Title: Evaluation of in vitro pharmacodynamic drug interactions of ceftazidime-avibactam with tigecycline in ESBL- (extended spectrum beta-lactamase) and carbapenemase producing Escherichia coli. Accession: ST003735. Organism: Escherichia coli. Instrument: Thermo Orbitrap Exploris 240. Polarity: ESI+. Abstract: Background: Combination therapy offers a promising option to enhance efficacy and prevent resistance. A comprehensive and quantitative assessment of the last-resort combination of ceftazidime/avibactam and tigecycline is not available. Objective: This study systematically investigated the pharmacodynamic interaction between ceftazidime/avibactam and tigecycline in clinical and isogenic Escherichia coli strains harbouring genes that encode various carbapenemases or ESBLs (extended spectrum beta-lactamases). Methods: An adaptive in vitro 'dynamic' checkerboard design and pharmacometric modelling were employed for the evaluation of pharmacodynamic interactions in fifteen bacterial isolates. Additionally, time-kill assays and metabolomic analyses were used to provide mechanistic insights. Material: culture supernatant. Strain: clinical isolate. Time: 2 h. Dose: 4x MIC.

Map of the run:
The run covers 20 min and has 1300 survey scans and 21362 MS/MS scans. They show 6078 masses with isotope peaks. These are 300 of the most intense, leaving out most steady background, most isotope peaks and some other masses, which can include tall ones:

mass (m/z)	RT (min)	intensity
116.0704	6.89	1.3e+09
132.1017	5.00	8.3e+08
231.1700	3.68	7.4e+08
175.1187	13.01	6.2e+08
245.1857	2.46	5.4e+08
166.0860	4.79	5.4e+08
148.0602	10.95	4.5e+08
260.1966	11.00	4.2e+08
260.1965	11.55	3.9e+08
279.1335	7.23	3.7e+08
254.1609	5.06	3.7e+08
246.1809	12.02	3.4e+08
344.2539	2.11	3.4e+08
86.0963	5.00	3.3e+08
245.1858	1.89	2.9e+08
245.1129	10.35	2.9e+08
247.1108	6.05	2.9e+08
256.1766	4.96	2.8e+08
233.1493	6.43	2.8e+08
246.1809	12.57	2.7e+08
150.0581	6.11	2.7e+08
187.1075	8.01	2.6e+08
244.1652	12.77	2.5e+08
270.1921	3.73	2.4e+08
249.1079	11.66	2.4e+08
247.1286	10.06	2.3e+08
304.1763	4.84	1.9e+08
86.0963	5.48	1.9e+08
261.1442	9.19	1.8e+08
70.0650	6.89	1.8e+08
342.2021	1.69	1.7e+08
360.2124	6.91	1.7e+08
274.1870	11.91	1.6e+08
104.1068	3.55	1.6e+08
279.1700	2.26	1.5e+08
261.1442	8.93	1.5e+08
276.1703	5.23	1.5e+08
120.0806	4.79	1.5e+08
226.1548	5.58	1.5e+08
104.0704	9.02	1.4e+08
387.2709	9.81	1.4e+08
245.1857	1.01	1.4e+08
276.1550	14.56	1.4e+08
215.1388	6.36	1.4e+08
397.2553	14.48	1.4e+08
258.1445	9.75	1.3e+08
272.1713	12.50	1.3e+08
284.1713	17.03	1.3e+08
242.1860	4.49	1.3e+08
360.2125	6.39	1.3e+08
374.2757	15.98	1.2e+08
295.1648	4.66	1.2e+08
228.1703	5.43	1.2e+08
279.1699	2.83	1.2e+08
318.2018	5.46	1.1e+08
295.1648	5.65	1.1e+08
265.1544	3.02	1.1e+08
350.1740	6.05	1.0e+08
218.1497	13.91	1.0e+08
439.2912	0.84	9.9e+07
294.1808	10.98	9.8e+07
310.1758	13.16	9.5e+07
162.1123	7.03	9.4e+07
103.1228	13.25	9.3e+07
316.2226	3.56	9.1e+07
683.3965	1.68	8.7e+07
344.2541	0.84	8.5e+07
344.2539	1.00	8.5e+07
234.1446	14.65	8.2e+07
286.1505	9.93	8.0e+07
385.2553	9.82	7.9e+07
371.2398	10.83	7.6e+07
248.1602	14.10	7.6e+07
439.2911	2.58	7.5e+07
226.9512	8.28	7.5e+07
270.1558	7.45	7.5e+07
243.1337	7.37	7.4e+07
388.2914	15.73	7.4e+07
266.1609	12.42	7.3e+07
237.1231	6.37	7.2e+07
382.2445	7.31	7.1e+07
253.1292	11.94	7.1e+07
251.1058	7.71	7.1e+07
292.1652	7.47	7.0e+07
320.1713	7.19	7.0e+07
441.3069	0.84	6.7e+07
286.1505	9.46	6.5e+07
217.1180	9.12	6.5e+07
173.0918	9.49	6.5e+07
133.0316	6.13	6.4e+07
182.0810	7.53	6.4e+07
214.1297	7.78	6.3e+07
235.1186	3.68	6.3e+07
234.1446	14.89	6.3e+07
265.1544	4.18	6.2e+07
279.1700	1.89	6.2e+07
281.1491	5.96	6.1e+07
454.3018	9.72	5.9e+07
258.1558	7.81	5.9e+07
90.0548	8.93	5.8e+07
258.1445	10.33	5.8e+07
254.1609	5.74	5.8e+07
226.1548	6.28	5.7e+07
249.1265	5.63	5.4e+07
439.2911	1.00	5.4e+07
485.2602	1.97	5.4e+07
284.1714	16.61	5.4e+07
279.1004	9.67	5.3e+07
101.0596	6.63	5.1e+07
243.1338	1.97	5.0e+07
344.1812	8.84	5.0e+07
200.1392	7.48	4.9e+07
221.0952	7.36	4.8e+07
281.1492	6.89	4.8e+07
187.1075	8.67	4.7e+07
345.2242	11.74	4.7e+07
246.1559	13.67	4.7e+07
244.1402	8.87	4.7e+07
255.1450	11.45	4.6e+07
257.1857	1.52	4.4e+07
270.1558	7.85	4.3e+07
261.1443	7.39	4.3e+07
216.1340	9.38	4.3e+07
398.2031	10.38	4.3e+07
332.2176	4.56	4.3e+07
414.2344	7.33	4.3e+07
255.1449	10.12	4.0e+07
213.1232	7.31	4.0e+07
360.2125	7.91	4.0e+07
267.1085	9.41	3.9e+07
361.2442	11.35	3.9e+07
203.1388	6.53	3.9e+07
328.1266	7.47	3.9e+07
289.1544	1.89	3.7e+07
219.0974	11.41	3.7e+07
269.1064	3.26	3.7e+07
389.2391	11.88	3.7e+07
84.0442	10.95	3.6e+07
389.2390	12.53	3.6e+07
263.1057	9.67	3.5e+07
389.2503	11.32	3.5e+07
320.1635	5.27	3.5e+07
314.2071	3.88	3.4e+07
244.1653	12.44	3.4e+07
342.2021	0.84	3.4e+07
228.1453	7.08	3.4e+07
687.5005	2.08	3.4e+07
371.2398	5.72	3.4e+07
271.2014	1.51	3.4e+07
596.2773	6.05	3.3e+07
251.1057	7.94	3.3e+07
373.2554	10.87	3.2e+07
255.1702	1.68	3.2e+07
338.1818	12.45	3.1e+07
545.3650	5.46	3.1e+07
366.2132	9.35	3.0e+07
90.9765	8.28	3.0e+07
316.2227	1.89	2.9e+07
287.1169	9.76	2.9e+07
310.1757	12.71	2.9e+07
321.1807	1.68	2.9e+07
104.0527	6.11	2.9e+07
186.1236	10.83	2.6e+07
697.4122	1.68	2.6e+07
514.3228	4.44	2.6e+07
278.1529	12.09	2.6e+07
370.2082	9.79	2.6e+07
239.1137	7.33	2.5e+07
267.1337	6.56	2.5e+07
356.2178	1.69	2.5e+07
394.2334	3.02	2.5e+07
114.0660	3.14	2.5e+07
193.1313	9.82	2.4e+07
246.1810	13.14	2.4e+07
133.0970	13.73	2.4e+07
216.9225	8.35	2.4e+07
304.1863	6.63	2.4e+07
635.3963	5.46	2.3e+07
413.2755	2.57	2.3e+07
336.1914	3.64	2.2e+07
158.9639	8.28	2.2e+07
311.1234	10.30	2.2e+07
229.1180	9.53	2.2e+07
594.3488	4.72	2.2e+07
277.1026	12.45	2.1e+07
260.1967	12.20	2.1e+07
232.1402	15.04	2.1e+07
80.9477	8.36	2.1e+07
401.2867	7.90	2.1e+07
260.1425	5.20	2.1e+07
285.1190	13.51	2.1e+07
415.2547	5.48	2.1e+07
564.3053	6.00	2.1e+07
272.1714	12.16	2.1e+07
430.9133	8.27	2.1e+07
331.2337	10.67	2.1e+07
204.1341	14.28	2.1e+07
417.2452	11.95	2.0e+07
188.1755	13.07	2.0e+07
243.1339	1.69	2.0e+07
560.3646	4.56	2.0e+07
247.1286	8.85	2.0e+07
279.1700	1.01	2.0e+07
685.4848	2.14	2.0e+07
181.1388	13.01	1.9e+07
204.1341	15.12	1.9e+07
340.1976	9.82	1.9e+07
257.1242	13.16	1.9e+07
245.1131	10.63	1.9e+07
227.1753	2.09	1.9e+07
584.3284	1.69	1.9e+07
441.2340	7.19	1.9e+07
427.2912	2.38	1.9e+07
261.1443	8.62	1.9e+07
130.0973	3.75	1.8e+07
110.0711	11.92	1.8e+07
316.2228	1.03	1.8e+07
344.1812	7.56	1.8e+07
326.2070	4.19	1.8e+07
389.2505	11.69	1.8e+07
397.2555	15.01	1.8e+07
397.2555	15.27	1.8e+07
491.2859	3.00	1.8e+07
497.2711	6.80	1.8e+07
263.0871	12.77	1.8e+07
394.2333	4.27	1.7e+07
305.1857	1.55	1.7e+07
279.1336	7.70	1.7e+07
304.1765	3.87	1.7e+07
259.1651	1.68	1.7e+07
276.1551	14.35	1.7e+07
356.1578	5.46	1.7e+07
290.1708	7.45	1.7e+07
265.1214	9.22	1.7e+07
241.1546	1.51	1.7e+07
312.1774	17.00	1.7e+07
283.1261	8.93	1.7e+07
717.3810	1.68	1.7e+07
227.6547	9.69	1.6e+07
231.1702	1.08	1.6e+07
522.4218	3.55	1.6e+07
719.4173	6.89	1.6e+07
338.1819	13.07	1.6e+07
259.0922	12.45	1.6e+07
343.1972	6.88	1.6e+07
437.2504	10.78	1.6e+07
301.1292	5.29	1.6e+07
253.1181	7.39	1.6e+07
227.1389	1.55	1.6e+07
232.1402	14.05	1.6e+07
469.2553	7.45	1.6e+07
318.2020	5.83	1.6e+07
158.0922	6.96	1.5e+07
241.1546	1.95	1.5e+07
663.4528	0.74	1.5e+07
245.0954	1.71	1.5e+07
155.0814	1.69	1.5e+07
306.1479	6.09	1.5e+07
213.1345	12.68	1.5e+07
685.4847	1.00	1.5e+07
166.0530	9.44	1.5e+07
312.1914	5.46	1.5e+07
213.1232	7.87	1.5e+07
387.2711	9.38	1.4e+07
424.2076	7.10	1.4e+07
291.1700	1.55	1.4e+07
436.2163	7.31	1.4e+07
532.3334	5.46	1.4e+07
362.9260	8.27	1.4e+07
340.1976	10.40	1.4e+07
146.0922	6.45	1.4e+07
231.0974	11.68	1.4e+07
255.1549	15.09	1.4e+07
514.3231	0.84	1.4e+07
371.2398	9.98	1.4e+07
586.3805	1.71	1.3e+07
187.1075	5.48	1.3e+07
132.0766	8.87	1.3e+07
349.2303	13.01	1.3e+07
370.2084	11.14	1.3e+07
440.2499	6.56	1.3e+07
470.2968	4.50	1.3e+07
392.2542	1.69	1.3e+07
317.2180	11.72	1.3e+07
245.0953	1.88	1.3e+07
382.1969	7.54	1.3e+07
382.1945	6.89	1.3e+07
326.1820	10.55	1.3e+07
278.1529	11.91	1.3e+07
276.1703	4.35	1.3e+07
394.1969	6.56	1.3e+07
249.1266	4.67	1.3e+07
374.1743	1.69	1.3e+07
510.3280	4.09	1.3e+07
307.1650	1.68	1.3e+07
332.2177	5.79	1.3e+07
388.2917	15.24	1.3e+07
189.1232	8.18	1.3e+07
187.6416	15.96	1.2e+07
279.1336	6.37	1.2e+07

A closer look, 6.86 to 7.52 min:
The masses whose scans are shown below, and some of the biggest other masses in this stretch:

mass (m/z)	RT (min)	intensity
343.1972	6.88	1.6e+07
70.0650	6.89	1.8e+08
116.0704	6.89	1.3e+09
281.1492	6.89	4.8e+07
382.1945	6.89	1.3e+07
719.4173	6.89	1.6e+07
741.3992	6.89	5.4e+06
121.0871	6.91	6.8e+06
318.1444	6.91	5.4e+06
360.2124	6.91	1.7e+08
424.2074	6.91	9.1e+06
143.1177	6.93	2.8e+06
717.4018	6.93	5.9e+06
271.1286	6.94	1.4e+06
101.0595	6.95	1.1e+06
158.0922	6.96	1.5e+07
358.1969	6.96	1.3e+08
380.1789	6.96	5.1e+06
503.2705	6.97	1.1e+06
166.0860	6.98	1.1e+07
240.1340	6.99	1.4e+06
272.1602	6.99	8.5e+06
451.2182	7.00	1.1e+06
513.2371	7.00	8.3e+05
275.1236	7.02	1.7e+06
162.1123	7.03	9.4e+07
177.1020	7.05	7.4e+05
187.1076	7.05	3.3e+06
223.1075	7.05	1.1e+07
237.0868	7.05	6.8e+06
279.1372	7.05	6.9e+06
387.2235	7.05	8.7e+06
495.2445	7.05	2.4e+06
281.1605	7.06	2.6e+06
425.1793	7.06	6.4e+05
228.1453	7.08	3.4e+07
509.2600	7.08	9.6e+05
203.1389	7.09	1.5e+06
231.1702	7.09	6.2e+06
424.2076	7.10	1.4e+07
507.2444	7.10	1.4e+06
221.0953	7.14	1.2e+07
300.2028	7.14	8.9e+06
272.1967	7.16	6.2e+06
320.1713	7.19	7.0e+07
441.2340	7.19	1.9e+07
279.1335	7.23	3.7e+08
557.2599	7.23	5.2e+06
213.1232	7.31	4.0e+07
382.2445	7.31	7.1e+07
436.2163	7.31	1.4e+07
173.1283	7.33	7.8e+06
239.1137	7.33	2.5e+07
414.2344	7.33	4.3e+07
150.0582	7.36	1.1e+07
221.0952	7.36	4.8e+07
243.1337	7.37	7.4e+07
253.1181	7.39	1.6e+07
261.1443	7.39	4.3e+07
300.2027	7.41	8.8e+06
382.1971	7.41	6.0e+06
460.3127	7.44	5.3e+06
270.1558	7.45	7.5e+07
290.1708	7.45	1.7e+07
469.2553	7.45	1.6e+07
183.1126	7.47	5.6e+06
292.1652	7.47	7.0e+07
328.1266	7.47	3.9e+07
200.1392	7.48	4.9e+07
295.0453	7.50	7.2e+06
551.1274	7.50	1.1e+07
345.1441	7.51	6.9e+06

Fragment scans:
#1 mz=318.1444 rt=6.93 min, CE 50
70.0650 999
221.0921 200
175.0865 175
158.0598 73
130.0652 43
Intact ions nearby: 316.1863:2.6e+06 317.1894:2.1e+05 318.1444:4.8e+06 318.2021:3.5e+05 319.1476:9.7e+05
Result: The ion is C16H20N3O4+. Estimated probability 0.99.
Annotated peaks: 70.0650 C4H8N+ | 130.0652 C9H8N+ | 158.0598 C10H8NO+ | 175.0865 C10H11N2O+ | 221.0921 C11H13N2O3+ loss of C5H7NO

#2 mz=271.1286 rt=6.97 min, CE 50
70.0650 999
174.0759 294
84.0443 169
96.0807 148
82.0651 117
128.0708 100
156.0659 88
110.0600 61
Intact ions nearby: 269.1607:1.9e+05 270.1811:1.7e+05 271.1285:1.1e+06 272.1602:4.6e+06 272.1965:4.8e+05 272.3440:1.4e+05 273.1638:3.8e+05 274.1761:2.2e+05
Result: C12H19N2O5+; most likely C12H18N2O5 as [M+H]+. No structure assigned. Estimated probability 0.78.
Annotated peaks: 70.0650 C4H8N+ | 82.0651 C5H8N+ | 84.0443 C4H6NO+ | 96.0807 C6H10N+ | 110.0600 C6H8NO+ | 128.0708 C6H10NO2+ | 156.0659 C7H10NO3+ | 174.0759 C7H12NO4+ loss of C5H7NO

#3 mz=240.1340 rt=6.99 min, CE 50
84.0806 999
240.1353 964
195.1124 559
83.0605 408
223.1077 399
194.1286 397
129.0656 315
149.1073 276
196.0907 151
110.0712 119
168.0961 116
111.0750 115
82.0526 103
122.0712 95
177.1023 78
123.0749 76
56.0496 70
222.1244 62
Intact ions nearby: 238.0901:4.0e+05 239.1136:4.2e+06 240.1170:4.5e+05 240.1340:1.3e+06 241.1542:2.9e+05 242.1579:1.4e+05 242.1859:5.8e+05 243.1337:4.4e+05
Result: The ion is C11H18N3O3+. Estimated probability 0.99.
Annotated peaks: 56.0496 C3H6N+ | 83.0605 C4H7N2+ | 84.0806 C5H10N+ | 110.0712 C5H8N3+ | 122.0712 C6H8N3+ | 129.0656 C5H9N2O2+ | 149.1073 C9H13N2+ loss of C2H5NO3 | 177.1023 C10H13N2O+ loss of CH5NO2 | 194.1286 C10H16N3O+ loss of CH2O2 | 195.1124 C10H15N2O2+ loss of CH3NO | 222.1244 C11H16N3O2+ loss of H2O | 223.1077 C11H15N2O3+ loss of NH3 | 240.1353 C11H18N3O3+ (precursor)

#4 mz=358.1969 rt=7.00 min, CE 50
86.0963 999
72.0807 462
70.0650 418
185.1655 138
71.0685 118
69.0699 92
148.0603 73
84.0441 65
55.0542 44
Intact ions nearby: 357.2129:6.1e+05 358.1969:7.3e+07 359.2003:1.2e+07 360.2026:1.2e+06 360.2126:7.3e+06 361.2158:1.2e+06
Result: [M+H]+ of C16H27N3O6; a weak lead is Pro-Glu-Ile, CCC(C)C(NC(=O)C(CCC(=O)O)NC(=O)C1CCCN1)C(=O)O or something close to it. Estimated probability 0.51.
Annotated peaks: 55.0542 C4H7+ | 69.0699 C5H9+ | 70.0650 C4H8N+ | 72.0807 C4H10N+ | 84.0441 C4H6NO+ | 86.0963 C5H12N+ | 148.0603 C5H10NO4+ | 185.1655 C10H21N2O+

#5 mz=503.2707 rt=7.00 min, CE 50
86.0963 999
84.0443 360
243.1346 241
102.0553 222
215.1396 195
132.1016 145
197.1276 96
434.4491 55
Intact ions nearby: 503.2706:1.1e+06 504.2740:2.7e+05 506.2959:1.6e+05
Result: C22H39N4O9+; most likely C22H38N4O9 as [M+H]+. No structure assigned. Estimated probability 0.99.
Annotated peaks: 84.0443 C4H6NO+ | 86.0963 C5H12N+ | 102.0553 C4H8NO2+ | 132.1016 C6H14NO2+ | 197.1276 C10H17N2O2+ | 215.1396 C10H19N2O3+ | 243.1346 C11H19N2O4+

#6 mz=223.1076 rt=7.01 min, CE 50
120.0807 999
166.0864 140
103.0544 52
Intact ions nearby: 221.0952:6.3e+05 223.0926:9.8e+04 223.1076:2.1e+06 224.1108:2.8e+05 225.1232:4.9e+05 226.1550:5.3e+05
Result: Level 2: Glycyl-L-phenylalanine | C11H14N2O3 | [M+H]+ | NCC(=O)NC(Cc1ccccc1)C(=O)O.
Annotated peaks: 103.0544 C8H7+ | 120.0807 C8H10N+ phenylalanine immonium | 166.0864 C9H12NO2+ from *NC(Cc1ccccc1)C(=O)O

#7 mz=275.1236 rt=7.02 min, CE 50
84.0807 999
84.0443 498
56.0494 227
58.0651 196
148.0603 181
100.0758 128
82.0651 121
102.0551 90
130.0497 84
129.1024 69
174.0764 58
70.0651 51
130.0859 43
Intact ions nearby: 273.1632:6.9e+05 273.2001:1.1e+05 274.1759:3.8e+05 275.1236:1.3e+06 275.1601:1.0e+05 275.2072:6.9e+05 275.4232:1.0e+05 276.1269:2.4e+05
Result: C11H19N2O6+; most likely C11H18N2O6 as [M+H]+. No structure assigned. Estimated probability 0.97. Likely class: Carboxylic acids and derivatives.
Annotated peaks: 56.0494 C3H6N+ | 58.0651 C3H8N+ | 70.0651 C4H8N+ | 82.0651 C5H8N+ | 84.0443 C4H6NO+ | 84.0807 C5H10N+ | 100.0758 C5H10NO+ | 102.0551 C4H8NO2+ | 129.1024 C6H13N2O+ | 130.0497 C5H8NO3+ | 130.0859 C6H12NO2+ | 148.0603 C5H10NO4+ | 174.0764 C7H12NO4+

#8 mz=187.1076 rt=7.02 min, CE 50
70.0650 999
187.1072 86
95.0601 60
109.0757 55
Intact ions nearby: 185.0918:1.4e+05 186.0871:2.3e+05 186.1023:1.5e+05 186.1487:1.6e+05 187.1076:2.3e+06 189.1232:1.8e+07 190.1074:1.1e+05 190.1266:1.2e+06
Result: The ion is C8H15N2O3+. May be an in-source fragment. Estimated probability 1.00.
Annotated peaks: 70.0650 C4H8N+ | 95.0601 C5H7N2+ loss of C3H8O3 | 109.0757 C6H9N2+ loss of C2H6O3 | 187.1072 C8H15N2O3+ (precursor)

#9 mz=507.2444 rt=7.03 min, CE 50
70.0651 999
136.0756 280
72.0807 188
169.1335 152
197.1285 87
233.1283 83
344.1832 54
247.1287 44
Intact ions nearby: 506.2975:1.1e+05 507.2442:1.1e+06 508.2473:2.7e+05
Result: C24H35N4O8+; most likely C24H34N4O8 as [M+H]+. No structure assigned. Estimated probability 1.00.
Candidates for C24H34N4O8 [M+H]+, with the chance of each: CC(C)C(NC(=O)C1CCCN1C(=O)C(N)Cc1ccc(O)cc1)C(=O)NC(CCC(=O)O)C(=O)O (in silico) 0.21 | not listed 0.79
Annotated peaks: 70.0651 C4H8N+ | 72.0807 C4H10N+ | 136.0756 C8H10NO+ | 169.1335 C9H17N2O+ | 197.1285 C10H17N2O2+ | 233.1283 C13H17N2O2+ | 247.1287 C10H19N2O5+

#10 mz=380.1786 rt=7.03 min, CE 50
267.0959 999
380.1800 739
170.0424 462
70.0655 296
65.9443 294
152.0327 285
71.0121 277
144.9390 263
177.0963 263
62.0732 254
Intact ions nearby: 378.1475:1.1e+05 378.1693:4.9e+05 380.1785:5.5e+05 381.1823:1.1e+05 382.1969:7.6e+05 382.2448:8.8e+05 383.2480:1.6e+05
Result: Comes out with scan 4, and together they fit one molecule, C16H27N3O6, as [M+H]+ there and [M+Na]+ here. So this ion is probably C16H27N3NaO6+.
Annotated peaks: 70.0655 C4H8N+ | 71.0121 C3H3O2+ | 152.0327 C5H7NNaO3+ | 170.0424 C5H9NNaO4+ | 267.0959 C10H16N2NaO5+ | 380.1800 C16H27N3NaO6+ (precursor)

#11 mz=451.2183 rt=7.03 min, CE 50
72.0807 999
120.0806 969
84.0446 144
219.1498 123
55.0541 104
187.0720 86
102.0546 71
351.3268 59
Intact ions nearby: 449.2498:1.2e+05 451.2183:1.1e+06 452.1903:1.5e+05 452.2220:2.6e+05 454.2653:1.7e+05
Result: C21H31N4O7+; most likely C21H30N4O7 as [M+H]+. No structure assigned. Estimated probability 1.00.
Annotated peaks: 55.0541 C4H7+ | 72.0807 C4H10N+ | 84.0446 C4H6NO+ | 102.0546 C4H8NO2+ | 120.0806 C8H10N+ | 187.0720 C7H11N2O4+ | 219.1498 C13H19N2O+

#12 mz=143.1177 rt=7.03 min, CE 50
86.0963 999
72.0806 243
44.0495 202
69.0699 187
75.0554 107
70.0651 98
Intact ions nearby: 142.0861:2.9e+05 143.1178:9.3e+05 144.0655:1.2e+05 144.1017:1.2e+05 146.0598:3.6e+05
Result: The ion is C7H15N2O+. Estimated probability 1.00.
Annotated peaks: 44.0495 C2H6N+ loss of C5H9NO | 69.0699 C5H9+ loss of C2H6N2O | 70.0651 C4H8N+ loss of C3H7NO | 72.0806 C4H10N+ loss of C3H5NO | 75.0554 C2H7N2O+ loss of C5H8 | 86.0963 C5H12N+ loss of C2H3NO

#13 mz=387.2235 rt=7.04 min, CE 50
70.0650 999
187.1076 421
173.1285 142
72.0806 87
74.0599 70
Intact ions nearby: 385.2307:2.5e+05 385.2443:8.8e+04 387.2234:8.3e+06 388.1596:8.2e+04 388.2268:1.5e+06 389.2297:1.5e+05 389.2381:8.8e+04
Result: C17H31N4O6+; most likely C17H30N4O6 as [M+H]+. No structure assigned. Estimated probability 1.00.
Candidates for C17H30N4O6 [M+H]+, with the chance of each: CC(NC(=O)C1CCCN1C(=O)C(NC(=O)C(N)C(C)O)C(C)C)C(=O)O (in silico) 0.18 | CC(C)C(NC(=O)C(N)C(C)O)C(=O)N1CCCC1C(=O)N(C)CC(=O)O 0.06 | not listed 0.76
Annotated peaks: 70.0650 C4H8N+ | 72.0806 C4H10N+ | 74.0599 C3H8NO+ | 173.1285 C8H17N2O2+ | 187.1076 C8H15N2O3+

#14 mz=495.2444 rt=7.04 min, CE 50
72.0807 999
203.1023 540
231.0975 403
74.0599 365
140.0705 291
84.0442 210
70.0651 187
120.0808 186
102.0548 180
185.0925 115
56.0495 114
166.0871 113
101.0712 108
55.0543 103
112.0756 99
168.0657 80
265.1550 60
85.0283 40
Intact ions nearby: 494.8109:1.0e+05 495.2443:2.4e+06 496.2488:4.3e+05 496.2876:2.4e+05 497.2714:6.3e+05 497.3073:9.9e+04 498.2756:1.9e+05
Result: The ion is C23H35N4O8+. Estimated probability 1.00.
Annotated peaks: 55.0543 C4H7+ | 56.0495 C3H6N+ | 70.0651 C4H8N+ | 72.0807 C4H10N+ | 74.0599 C3H8NO+ | 84.0442 C4H6NO+ | 85.0283 C4H5O2+ | 101.0712 C4H9N2O+ | 102.0548 C4H8NO2+ | 112.0756 C6H10NO+ | 120.0808 C8H10N+ | 140.0705 C7H10NO2+ | 166.0871 C9H12NO2+ | 168.0657 C8H10NO3+ | 185.0925 C8H13N2O3+ | 203.1023 C8H15N2O4+ | 231.0975 C9H15N2O5+ | 265.1550 C14H21N2O3+

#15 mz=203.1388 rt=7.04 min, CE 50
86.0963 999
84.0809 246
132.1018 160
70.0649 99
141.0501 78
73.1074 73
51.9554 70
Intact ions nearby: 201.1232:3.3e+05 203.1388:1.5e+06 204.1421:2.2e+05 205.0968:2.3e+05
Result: C9H19N2O3+; most likely C9H18N2O3 as [M+H]+. No structure assigned. Estimated probability 0.94.
Candidates for C9H18N2O3 [M+H]+, with the chance of each: Ala-Ile, CCC(C)C(NC(=O)C(C)N)C(=O)O 0.23 | Ala-Leu, CC(C)CC(NC(=O)C(C)N)C(=O)O 0.04 | not listed 0.73
Annotated peaks: 70.0649 C4H8N+ | 84.0809 C5H10N+ | 86.0963 C5H12N+ | 132.1018 C6H14NO2+ loss of C3H5NO

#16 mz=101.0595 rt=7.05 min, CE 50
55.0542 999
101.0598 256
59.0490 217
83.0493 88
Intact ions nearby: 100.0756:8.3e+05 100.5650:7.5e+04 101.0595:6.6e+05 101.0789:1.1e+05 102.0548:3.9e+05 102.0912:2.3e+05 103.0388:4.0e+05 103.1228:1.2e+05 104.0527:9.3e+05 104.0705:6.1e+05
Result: C5H9O2+; most likely C5H8O2 as [M+H]+. No structure assigned. Estimated probability 0.99.
Candidates for C5H8O2 [M+H]+, with the chance of each: 5-valerolactone, O=C1CCCCO1 0.44 | Gamma-Valerolactone, CC1CCC(=O)O1 0.05 | not listed 0.51
Annotated peaks: 55.0542 C4H7+ loss of CH2O2 | 59.0490 C3H7O+ loss of C2H2O | 83.0493 C5H7O+ loss of H2O | 101.0598 C5H9O2+ (precursor)

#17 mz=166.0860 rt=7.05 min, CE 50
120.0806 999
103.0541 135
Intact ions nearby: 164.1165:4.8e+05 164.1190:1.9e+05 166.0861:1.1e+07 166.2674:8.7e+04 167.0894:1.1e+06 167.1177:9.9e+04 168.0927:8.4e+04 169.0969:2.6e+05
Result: Level 2: Phenylalanine | C9H11NO2 | [M+H]+ | NC(Cc1ccccc1)C(=O)O No standard was run, so an isomer is possible.
Annotated peaks: 103.0541 C8H7+ loss of CH5NO2 | 120.0806 C8H10N+ loss of CH2O2

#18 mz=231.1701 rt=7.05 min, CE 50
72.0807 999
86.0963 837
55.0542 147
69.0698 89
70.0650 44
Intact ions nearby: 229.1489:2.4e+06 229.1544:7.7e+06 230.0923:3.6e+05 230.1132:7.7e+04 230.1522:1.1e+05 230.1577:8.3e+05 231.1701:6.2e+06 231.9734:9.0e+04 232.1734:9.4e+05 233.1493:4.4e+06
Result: ValylIsoleucine, C11H22N2O3, [M+H]+, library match (level 2). SMILES CCC(C)C(NC(=O)C(N)C(C)C)C(=O)O Isomers are not excluded.
Annotated peaks: 55.0542 C4H7+ | 70.0650 C4H8N+ | 72.0807 C4H10N+ | 86.0963 C5H12N+

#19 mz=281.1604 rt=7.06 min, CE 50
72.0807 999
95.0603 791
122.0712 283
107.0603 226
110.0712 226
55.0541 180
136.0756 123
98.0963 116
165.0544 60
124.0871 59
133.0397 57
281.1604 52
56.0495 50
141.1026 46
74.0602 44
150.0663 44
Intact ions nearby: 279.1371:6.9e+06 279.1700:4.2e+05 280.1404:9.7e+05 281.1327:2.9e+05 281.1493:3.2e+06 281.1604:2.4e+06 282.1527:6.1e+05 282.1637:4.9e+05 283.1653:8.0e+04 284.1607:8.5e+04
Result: The ion is C13H21N4O3+. Another ion of the same compound would help confirm this. Estimated probability 0.96.
Annotated peaks: 55.0541 C4H7+ | 56.0495 C3H6N+ | 72.0807 C4H10N+ | 74.0602 C3H8NO+ | 95.0603 C5H7N2+ | 98.0963 C6H12N+ | 107.0603 C6H7N2+ | 110.0712 C5H8N3+ | 122.0712 C6H8N3+ | 124.0871 C6H10N3+ | 133.0397 C7H5N2O+ | 136.0756 C8H10NO+ | 141.1026 C7H13N2O+ | 150.0663 C7H8N3O+ | 165.0544 C9H9O3+ | 281.1604 C13H21N4O3+ (precursor)

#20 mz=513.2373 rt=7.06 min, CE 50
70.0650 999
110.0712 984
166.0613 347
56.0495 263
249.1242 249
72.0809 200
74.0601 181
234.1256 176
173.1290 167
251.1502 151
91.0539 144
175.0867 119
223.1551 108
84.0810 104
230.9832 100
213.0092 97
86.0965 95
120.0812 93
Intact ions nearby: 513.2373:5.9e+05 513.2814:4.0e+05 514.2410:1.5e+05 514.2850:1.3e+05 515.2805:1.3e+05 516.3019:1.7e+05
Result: The ion is C23H37N4O7S+. Estimated probability 0.95.
Annotated peaks: 56.0495 C3H6N+ | 70.0650 C4H8N+ | 72.0809 C4H10N+ | 74.0601 C3H8NO+ | 84.0810 C5H10N+ | 86.0965 C5H12N+ | 91.0539 C7H7+ | 110.0712 C5H8N3+ | 120.0812 C8H10N+ | 166.0613 C7H8N3O2+ | 173.1290 C8H17N2O2+ | 175.0867 C10H11N2O+ | 223.1551 C11H19N4O+ | 234.1256 C14H18O3+• | 249.1242 C13H17N2O3+ | 251.1502 C12H19N4O2+

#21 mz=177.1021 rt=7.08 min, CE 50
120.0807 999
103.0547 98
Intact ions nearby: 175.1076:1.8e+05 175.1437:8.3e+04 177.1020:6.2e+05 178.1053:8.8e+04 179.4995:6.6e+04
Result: The ion is C10H13N2O+. May be an in-source fragment. Estimated probability 0.99.
Annotated peaks: 103.0547 C8H7+ loss of C2H6N2O | 120.0807 C8H10N+ loss of C2H3NO

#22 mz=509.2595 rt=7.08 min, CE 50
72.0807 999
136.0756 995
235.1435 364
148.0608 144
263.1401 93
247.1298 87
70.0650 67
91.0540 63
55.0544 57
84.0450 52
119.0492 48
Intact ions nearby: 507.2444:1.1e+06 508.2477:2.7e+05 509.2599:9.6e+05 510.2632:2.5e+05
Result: The ion is C24H37N4O8+. Estimated probability 1.00. Likely class: Polypeptides.
Annotated peaks: 55.0544 C4H7+ | 70.0650 C4H8N+ | 72.0807 C4H10N+ | 84.0450 C4H6NO+ | 91.0540 C7H7+ | 119.0492 C8H7O+ | 136.0756 C8H10NO+ | 148.0608 C5H10NO4+ | 235.1435 C13H19N2O2+

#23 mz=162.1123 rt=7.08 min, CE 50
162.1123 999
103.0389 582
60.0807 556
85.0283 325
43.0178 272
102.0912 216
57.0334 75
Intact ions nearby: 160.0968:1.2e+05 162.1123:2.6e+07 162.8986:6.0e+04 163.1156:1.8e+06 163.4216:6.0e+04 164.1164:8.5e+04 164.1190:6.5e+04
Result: The ion is C7H16NO3+. Estimated probability 1.00.
Annotated peaks: 43.0178 C2H3O+ | 57.0334 C3H5O+ | 60.0807 C3H10N+ | 85.0283 C4H5O2+ | 102.0912 C5H12NO+ loss of C2H4O2 | 103.0389 C4H7O3+ loss of C3H9N | 162.1123 C7H16NO3+ (precursor)

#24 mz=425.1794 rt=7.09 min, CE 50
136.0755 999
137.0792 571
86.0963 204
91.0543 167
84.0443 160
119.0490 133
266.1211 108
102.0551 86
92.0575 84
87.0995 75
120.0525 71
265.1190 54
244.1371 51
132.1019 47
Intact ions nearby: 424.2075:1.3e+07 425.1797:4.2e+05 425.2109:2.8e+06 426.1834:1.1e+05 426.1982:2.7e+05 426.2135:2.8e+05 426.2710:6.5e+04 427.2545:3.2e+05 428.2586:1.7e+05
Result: Appears at about the same time as scan 13, and together they fit one molecule, C17H30N4O6, as [M+H]+ there and [M+K]+ here. So this ion is probably C17H30KN4O6+.
Annotated peaks: 84.0443 C4H6NO+ | 86.0963 C5H12N+ | 91.0543 C7H7+ | 102.0551 C4H8NO2+ | 119.0490 C8H7O+ | 132.1019 C6H14NO2+ | 136.0755 C8H10NO+

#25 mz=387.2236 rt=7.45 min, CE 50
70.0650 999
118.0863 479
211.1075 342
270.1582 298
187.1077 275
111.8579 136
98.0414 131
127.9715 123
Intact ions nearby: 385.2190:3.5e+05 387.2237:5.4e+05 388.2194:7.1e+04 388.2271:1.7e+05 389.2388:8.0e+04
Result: Best ion formula, uncertain: C17H31N4O6+. Estimated probability 0.61.
Annotated peaks: 70.0650 C4H8N+ | 118.0863 C5H12NO2+ | 187.1077 C8H15N2O3+ | 211.1075 C10H15N2O3+ | 270.1582 C13H22N2O4+•

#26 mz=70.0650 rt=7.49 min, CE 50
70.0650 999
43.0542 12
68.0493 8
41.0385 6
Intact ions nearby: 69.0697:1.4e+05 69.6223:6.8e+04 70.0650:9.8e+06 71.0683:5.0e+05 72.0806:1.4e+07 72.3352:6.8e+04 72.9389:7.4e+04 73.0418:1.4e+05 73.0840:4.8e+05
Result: The ion is C4H8N+. May be an in-source fragment. Estimated probability 0.99.
Annotated peaks: 41.0385 C3H5+ loss of CH3N | 43.0542 C3H7+ loss of HCN | 70.0650 C4H8N+ (precursor)

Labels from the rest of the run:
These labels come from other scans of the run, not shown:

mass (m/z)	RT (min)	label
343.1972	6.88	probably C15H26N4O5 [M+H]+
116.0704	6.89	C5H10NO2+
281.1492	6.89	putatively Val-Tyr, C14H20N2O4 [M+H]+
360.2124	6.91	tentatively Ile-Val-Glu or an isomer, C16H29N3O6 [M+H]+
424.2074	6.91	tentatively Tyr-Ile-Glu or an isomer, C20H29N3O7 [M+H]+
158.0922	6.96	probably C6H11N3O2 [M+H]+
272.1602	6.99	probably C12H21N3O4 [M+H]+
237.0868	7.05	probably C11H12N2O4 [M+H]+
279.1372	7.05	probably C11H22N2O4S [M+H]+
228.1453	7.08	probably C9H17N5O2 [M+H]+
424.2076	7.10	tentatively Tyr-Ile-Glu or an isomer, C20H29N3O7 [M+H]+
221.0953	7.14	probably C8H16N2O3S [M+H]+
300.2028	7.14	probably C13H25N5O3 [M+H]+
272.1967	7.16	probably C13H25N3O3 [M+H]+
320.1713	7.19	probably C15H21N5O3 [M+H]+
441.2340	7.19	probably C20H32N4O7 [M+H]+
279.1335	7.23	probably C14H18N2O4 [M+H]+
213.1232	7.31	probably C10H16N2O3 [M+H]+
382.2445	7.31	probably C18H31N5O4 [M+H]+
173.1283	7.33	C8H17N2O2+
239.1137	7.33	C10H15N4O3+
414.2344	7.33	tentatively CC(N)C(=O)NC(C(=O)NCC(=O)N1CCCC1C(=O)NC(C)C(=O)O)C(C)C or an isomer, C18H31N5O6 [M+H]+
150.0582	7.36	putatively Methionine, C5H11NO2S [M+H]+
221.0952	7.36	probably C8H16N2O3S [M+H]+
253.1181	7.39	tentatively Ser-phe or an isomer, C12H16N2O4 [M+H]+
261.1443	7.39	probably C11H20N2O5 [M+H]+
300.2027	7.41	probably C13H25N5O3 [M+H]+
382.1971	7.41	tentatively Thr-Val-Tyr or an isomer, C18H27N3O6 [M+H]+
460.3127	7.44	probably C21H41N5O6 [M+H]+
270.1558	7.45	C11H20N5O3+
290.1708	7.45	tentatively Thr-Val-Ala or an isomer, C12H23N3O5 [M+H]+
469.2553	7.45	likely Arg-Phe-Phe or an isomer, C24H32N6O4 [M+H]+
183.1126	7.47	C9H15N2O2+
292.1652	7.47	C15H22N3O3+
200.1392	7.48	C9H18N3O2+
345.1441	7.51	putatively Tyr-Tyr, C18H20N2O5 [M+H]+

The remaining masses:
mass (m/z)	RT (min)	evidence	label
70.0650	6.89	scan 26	C4H8N+
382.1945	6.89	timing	probably [M+Na]+ of the molecule that gives 360.2124 (tentatively Ile-Val-Glu or an isomer)
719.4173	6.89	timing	probably [2M+H]+ of the molecule that gives 360.2124 (tentatively Ile-Val-Glu or an isomer)
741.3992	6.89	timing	probably [2M+Na]+ of the molecule that gives 360.2124 (tentatively Ile-Val-Glu or an isomer)
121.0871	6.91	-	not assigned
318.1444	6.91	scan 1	C16H20N3O4+
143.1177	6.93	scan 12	C7H15N2O+
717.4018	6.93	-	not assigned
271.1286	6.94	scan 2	probably C12H18N2O5 [M+H]+
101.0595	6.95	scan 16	probably C5H8O2 [M+H]+
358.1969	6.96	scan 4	tentatively Pro-Glu-Ile or an isomer, C16H27N3O6 [M+H]+
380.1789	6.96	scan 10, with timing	probably [M+Na]+ of the molecule that gives 358.1969 (tentatively Pro-Glu-Ile or an isomer)
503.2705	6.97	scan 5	probably C22H38N4O9 [M+H]+
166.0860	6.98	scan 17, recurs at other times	putatively Phenylalanine, C9H11NO2 [M+H]+ (perhaps background, or a peak's tail)
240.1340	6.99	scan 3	C11H18N3O3+
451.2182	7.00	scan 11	probably C21H30N4O7 [M+H]+
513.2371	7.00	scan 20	C23H37N4O7S+
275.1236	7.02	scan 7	probably C11H18N2O6 [M+H]+
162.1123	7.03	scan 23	C7H16NO3+
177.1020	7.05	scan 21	C10H13N2O+
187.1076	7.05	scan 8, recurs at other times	C8H15N2O3+ (perhaps background, or a peak's tail)
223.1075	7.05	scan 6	putatively Glycyl-L-phenylalanine, C11H14N2O3 [M+H]+
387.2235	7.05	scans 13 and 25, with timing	probably [M+H]+ of the molecule that gives 425.1793 (C17H30N4O6)
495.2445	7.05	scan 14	C23H35N4O8+
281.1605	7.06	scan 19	probably C13H21N4O3+
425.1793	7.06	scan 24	probably C17H30N4O6 [M+K]+
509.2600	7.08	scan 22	C24H37N4O8+
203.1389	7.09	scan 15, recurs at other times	probably C9H18N2O3 [M+H]+ (perhaps background, or a peak's tail)
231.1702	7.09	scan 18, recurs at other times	putatively ValylIsoleucine or an isomer, C11H22N2O3 [M+H]+ (perhaps background, or a peak's tail)
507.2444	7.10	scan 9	probably C24H34N4O8 [M+H]+
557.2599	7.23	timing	probably [2M+H]+ of the molecule that gives 279.1335 (C14H18N2O4)
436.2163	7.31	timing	probably [M+Na]+ of the molecule that gives 414.2344 (C18H31N5O6)
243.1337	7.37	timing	probably [M+H-H2O]+ of the molecule that gives 261.1443 (C11H20N2O5)
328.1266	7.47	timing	probably [M+K]+ of the molecule that gives 290.1708 (tentatively Thr-Val-Ala or an isomer)
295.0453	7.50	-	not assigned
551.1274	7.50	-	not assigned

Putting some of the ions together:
- At 6.91 min, 4 masses probably come from one molecule, tentatively Ile-Val-Glu or an isomer (C16H29N3O6): 360.2124 [M+H]+, 382.1945 [M+Na]+, 719.4173 [2M+H]+ and 741.3992 [2M+Na]+.
- At 6.96 min, 2 masses probably come from one molecule, tentatively Pro-Glu-Ile or an isomer (C16H27N3O6): 358.1969 [M+H]+ and 380.1789 [M+Na]+.
- At 7.06 min, 2 masses probably come from one molecule, C17H30N4O6: 425.1793 [M+K]+ and 387.2235 [M+H]+.
- At 7.23 min, 2 masses probably come from one molecule, C14H18N2O4: 279.1335 [M+H]+ and 557.2599 [2M+H]+.
- At 7.33 min, 2 masses probably come from one molecule, tentatively CC(N)C(=O)NC(C(=O)NCC(=O)N1CCCC1C(=O)NC(C)C(=O)O)C(C)C or an isomer (C18H31N5O6): 414.2344 [M+H]+ and 436.2163 [M+Na]+.
- At 7.39 min, 2 masses probably come from one molecule, C11H20N2O5: 261.1443 [M+H]+ and 243.1337 [M+H-H2O]+.
- At 7.45 min, 2 masses probably come from one molecule, tentatively Thr-Val-Ala or an isomer (C12H23N3O5): 290.1708 [M+H]+ and 328.1266 [M+K]+.